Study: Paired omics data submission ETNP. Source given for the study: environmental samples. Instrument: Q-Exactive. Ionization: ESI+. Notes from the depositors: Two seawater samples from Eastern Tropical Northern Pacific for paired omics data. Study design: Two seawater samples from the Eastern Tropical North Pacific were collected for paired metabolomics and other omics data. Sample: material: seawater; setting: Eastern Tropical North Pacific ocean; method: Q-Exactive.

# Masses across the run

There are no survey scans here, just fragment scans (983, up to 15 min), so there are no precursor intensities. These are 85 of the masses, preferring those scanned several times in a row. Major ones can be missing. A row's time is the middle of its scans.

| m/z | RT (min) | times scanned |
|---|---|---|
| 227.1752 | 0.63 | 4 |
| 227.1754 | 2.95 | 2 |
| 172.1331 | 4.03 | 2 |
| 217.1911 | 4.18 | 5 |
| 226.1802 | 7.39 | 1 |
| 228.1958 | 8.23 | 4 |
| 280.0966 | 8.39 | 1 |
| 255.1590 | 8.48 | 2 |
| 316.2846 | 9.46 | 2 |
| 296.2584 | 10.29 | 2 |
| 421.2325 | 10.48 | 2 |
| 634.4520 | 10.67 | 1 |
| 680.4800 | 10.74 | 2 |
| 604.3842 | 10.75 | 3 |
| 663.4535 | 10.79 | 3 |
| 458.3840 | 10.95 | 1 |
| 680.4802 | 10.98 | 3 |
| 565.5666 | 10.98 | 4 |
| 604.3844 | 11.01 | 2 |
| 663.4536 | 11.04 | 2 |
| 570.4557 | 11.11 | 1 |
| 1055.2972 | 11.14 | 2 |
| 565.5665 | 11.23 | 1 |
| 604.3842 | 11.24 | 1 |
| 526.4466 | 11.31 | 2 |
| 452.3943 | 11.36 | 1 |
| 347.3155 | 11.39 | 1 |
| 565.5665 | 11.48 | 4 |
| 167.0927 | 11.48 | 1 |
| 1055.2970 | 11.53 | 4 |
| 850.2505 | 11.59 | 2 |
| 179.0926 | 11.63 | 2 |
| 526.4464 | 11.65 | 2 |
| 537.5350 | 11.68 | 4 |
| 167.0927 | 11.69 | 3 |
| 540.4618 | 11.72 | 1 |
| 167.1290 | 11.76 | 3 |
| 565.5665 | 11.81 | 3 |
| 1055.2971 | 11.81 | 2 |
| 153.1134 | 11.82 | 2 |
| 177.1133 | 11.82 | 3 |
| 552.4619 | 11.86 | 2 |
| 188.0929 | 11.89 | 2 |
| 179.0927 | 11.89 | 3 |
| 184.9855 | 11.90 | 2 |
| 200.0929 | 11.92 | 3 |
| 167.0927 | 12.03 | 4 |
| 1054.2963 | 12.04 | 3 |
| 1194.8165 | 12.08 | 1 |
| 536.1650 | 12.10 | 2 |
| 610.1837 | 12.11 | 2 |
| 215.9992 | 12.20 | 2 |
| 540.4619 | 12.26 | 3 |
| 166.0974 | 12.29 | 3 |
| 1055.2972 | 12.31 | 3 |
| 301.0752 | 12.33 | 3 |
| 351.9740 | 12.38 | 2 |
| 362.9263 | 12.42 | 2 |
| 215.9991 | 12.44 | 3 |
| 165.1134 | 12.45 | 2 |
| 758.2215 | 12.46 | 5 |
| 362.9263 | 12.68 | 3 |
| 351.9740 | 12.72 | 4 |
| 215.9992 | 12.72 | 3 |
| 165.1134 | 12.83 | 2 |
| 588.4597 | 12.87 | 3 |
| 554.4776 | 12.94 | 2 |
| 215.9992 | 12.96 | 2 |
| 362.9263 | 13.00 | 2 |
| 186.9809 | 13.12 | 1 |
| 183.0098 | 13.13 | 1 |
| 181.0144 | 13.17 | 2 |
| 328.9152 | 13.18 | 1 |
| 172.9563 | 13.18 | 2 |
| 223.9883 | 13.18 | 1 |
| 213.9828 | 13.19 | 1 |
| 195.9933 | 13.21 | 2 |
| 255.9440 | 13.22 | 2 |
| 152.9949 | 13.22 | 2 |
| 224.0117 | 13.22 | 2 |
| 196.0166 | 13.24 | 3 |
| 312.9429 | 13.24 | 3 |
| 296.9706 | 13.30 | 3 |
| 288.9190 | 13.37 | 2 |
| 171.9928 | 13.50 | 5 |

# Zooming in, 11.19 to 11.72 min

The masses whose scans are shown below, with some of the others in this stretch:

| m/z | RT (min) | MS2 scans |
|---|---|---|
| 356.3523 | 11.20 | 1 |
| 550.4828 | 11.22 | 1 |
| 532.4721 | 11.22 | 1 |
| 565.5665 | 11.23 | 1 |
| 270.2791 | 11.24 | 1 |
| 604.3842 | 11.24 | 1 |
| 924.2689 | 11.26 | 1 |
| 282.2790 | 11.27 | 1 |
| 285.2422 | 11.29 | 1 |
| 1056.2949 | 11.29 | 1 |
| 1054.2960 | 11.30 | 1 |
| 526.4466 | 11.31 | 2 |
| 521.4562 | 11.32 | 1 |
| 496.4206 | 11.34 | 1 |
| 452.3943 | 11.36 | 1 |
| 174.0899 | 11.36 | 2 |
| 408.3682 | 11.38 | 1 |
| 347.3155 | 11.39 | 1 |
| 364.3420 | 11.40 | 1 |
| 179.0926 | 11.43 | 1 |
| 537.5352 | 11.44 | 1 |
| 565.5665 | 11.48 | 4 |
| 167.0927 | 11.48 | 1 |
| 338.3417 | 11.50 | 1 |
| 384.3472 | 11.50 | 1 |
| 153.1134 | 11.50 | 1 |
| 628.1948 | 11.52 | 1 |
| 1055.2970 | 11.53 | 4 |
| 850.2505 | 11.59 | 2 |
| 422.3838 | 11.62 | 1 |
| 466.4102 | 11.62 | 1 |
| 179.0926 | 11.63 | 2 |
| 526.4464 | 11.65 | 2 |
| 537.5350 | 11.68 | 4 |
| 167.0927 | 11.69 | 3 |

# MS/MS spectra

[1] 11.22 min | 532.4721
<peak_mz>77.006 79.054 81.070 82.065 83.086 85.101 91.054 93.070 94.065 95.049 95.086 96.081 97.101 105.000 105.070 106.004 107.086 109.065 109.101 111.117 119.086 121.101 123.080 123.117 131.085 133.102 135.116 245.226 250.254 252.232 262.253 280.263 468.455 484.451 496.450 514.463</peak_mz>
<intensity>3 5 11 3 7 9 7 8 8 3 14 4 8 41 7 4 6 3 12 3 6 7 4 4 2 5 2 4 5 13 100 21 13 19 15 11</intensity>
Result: C34H62NO3+; most likely C34H61NO3 as [M+H]+. No structure assigned. (p = 0.90).
Fragment ions: 514.463 C34H60NO2+ loss of H2O; 496.450 C34H58NO+ loss of 2 H2O; 484.451 C33H58NO+ loss of CH4O2; 280.263 C18H34NO+; 262.253 C18H32N+; 252.232 C16H30NO+; 133.102 C10H13+; 121.101 C9H13+; 119.086 C9H11+; 109.101 C8H13+; 107.086 C8H11+; 105.070 C8H9+; 97.101 C7H13+; 96.081 C6H10N+; 95.086 C7H11+; 94.065 C6H8N+; 93.070 C7H9+; 91.054 C7H7+; 85.101 C6H13+; 83.086 C6H11+; 81.070 C6H9+; 79.054 C6H7+

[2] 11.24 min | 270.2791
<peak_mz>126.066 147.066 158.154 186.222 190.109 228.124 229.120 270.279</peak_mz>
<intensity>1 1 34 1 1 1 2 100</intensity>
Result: Tentative formulas, best first: C17H36NO+, score 0.64. The first would be C17H35NO as [M+H]+. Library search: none.

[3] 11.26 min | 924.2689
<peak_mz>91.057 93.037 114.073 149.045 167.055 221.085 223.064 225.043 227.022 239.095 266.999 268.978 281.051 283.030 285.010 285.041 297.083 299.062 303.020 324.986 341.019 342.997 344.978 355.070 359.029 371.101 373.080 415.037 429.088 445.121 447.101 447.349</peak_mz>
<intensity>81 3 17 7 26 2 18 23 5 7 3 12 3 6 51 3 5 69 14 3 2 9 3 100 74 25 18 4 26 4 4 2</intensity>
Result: Likely siloxane background ion. (p = 0.95)

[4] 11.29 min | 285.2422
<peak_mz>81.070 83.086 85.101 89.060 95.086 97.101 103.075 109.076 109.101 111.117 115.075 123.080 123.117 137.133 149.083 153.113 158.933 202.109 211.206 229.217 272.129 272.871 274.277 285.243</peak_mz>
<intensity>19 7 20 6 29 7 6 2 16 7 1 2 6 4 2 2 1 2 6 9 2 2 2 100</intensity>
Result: A weak lead: MG 14:0, C17H34O4, [M+H-H2O]+. (p = 0.68).
Fragment ions: 285.243 precursor; 229.217 C14H29O2+ loss of C3H4O; 211.206 C14H27O+ loss of C3H6O2; 137.133 C10H17+ loss of C7H16O3; 123.117 C9H15+ loss of C8H18O3; 123.080 C8H11O+; 115.075 C6H11O2+ loss of C11H22O; 111.117 C8H15+ loss of C9H18O3; 109.101 C8H13+ loss of C9H20O3; 103.075 C5H11O2+ loss of C12H22O; 97.101 C7H13+ loss of C10H20O3; 95.086 C7H11+ loss of C10H22O3; 85.101 C6H13+; 83.086 C6H11+; 81.070 C6H9+

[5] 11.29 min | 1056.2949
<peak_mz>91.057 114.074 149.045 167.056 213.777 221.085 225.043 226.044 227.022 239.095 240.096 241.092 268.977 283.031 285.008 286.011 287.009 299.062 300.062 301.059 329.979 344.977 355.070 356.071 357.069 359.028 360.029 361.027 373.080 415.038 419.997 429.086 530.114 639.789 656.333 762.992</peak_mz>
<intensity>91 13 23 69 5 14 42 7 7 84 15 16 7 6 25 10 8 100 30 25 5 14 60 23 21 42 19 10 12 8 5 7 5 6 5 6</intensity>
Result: Likely siloxane background ion. (p = 0.95)

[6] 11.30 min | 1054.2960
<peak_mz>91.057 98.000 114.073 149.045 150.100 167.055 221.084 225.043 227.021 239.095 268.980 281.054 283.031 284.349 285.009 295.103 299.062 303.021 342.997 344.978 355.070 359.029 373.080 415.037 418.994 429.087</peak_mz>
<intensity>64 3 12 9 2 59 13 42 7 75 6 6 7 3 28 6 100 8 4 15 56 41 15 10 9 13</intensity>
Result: Likely siloxane background ion. (p = 0.95)

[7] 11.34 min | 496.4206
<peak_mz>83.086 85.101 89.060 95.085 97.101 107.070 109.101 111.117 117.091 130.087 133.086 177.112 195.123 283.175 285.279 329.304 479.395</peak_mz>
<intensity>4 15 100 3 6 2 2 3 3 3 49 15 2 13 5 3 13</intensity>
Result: [M+NH4]+ of C26H54O7; a weak lead is 3,6,9,12,15,18-Hexaoxadotriacontan-1-ol, CCCCCCCCCCCCCCOCCOCCOCCOCCOCCOCCO or something close to it. (p = 0.59). Class: Organooxygen compounds.
Fragment ions: 479.395 C26H55O7+ loss of NH3; 283.175 C12H27O7+; 97.101 C7H13+; 85.101 C6H13+; 83.086 C6H11+

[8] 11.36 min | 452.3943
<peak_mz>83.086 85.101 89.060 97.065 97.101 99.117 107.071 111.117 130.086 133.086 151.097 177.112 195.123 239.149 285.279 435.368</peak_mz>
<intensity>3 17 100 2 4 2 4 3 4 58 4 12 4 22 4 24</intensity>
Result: Likely CCCCCCCCCCCCCCOCCOCCOCCOCCOCCO or a close isomer (C24H50O6, [M+NH4]+). (p = 0.73).
Fragment ions: 435.368 C24H51O6+ loss of NH3; 239.149 C10H23O6+; 195.123 C8H19O5+; 107.071 C4H11O3+; 97.101 C7H13+; 85.101 C6H13+

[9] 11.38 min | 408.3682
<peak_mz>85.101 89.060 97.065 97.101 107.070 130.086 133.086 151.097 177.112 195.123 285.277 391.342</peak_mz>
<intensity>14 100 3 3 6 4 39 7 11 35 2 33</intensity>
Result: [M+NH4]+ of C22H46O5; a weak lead is 2-[2-[2-(2-tetradecoxyethoxy)ethoxy]ethoxy]ethanol, CCCCCCCCCCCCCCOCCOCCOCCOCCO or something close to it. (p = 0.68).
Fragment ions: 391.342 C22H47O5+ loss of NH3; 195.123 C8H19O5+; 151.097 C6H15O4+; 107.070 C4H11O3+; 85.101 C6H13+

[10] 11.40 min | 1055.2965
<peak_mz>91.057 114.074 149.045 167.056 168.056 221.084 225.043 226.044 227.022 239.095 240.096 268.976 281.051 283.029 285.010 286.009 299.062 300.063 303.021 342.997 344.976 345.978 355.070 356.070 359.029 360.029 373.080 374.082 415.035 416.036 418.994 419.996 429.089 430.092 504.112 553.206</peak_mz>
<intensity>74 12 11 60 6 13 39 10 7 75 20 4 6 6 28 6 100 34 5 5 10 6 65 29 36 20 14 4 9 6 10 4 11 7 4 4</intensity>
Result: Likely siloxane background ion. (p = 0.95)

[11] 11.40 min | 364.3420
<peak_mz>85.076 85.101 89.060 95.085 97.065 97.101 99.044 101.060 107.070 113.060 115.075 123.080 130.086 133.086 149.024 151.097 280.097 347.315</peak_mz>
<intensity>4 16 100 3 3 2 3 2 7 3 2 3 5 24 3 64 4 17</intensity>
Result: [M+NH4]+ of C20H42O4; a weak lead is 2-[2-(2-tetradecoxyethoxy)ethoxy]ethanol, CCCCCCCCCCCCCCOCCOCCOCCO or something close to it. (p = 0.60). Class: Organooxygen compounds.
Fragment ions: 347.315 C20H43O4+ loss of NH3; 151.097 C6H15O4+; 107.070 C4H11O3+; 85.101 C6H13+

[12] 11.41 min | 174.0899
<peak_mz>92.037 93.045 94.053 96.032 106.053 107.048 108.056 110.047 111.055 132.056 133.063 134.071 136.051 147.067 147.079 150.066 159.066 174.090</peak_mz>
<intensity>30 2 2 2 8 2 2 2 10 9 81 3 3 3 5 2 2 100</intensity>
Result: No confident formula. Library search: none.

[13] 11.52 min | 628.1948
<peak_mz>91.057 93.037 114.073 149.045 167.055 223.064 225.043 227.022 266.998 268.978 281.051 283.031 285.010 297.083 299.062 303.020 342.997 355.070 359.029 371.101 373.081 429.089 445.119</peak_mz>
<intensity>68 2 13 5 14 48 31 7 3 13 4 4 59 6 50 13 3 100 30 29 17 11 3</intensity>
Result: Likely siloxane background ion. (p = 0.95)

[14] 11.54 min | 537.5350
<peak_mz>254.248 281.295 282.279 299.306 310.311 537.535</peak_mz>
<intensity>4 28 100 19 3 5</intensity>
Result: Likely N-[2-(hexadecanoylamino)ethyl]hexadecanamide, CCCCCCCCCCCCCCCC(=O)NCCNC(=O)CCCCCCCCCCCCCCC or a close isomer (C34H68N2O2, [M+H]+). (p = 0.73). Class: Fatty Acyls.
Fragment ions: 537.535 precursor; 299.306 C18H39N2O+; 282.279 C18H36NO+; 281.295 C18H37N2+

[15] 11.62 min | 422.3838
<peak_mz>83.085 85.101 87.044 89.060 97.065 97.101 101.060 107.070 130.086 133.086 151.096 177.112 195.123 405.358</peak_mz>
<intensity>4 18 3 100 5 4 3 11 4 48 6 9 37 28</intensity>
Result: [M+NH4]+ of C23H48O5; a weak lead is 2-[2-[2-(2-pentadecoxyethoxy)ethoxy]ethoxy]ethanol, CCCCCCCCCCCCCCCOCCOCCOCCOCCO or something close to it. (p = 0.52). Class: Organooxygen compounds.
Fragment ions: 405.358 C23H49O5+ loss of NH3; 195.123 C8H19O5+; 151.096 C6H15O4+; 107.070 C4H11O3+; 97.101 C7H13+; 97.065 C6H9O+; 85.101 C6H13+

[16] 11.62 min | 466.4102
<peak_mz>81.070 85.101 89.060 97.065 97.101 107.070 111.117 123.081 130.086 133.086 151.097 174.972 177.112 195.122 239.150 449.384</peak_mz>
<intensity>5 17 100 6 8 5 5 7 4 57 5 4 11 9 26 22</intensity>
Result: [M+NH4]+ of C25H52O6; a weak lead is CCCCCCCCCCCCCCCOCCOCCOCCOCCOCCO or something close to it. (p = 0.53). Class: Organooxygen compounds.
Fragment ions: 449.384 C25H53O6+ loss of NH3; 239.150 C10H23O6+; 195.122 C8H19O5+; 151.097 C6H15O4+; 123.081 C8H11O+; 111.117 C8H15+; 107.070 C4H11O3+; 97.101 C7H13+; 97.065 C6H9O+; 85.101 C6H13+; 81.070 C6H9+

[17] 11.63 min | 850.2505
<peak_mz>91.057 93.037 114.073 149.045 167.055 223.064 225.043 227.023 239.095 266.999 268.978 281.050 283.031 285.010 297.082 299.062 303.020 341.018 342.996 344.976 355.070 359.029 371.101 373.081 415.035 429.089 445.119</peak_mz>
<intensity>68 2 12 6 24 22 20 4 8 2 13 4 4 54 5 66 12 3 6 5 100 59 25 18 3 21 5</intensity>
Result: Likely siloxane background ion. (p = 0.95)

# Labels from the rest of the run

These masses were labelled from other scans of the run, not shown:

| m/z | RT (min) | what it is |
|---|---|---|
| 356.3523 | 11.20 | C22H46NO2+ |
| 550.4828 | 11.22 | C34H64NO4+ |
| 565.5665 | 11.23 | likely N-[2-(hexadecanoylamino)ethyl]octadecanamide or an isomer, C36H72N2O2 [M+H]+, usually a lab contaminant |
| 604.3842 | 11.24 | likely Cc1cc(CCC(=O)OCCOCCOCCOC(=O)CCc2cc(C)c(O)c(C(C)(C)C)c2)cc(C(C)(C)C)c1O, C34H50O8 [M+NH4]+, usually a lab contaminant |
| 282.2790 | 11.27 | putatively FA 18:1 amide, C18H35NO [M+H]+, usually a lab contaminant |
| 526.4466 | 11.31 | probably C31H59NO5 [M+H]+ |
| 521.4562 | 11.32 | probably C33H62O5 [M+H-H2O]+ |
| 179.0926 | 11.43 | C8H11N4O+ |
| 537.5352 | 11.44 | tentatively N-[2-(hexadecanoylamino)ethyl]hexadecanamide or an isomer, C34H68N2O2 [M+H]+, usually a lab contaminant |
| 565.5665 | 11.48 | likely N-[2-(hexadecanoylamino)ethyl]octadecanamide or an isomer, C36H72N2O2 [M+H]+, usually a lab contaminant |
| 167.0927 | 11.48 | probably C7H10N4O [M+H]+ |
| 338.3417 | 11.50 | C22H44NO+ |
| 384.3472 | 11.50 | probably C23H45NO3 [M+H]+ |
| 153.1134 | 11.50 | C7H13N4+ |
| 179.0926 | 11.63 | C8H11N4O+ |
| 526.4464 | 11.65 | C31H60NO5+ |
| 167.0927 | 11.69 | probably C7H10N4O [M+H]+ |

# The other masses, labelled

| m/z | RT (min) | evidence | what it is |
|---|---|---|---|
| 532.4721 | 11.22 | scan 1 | probably C34H61NO3 [M+H]+ |
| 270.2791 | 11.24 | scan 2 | not assigned |
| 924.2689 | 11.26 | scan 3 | probably a siloxane background ion |
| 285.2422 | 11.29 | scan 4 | tentatively MG 14:0, C17H34O4 [M+H-H2O]+ |
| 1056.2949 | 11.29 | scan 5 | probably a siloxane background ion |
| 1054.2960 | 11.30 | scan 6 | probably a siloxane background ion |
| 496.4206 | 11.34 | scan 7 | tentatively 3,6,9,12,15,18-Hexaoxadotriacontan-1-ol or an isomer, C26H54O7 [M+NH4]+, usually a lab contaminant |
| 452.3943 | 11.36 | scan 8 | likely CCCCCCCCCCCCCCOCCOCCOCCOCCOCCO or an isomer, C24H50O6 [M+NH4]+, usually a lab contaminant |
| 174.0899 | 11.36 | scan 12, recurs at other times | not assigned (perhaps background, or a peak's tail) |
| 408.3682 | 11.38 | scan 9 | tentatively 2-[2-[2-(2-tetradecoxyethoxy)ethoxy]ethoxy]ethanol or an isomer, C22H46O5 [M+NH4]+, usually a lab contaminant |
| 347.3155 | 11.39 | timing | probably [M+H]+ of the molecule that gives 364.3420 (tentatively 2-[2-(2-tetradecoxyethoxy)ethoxy]ethanol or an isomer), usually a lab contaminant |
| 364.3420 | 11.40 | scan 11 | tentatively 2-[2-(2-tetradecoxyethoxy)ethoxy]ethanol or an isomer, C20H42O4 [M+NH4]+, usually a lab contaminant |
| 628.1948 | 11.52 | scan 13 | probably a siloxane background ion |
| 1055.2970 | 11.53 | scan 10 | probably a siloxane background ion |
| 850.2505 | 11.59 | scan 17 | probably a siloxane background ion |
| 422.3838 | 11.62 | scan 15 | tentatively 2-[2-[2-(2-pentadecoxyethoxy)ethoxy]ethoxy]ethanol or an isomer, C23H48O5 [M+NH4]+, usually a lab contaminant |
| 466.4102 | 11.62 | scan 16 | tentatively CCCCCCCCCCCCCCCOCCOCCOCCOCCOCCO or an isomer, C25H52O6 [M+NH4]+, usually a lab contaminant |
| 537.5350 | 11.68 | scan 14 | likely N-[2-(hexadecanoylamino)ethyl]hexadecanamide or an isomer, C34H68N2O2 [M+H]+, usually a lab contaminant |

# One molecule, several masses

- At 11.40 min, 2 masses probably come from one molecule, tentatively 2-[2-(2-tetradecoxyethoxy)ethoxy]ethanol or an isomer (C20H42O4), usually a lab contaminant: 364.3420 [M+NH4]+ and 347.3155 [M+H]+.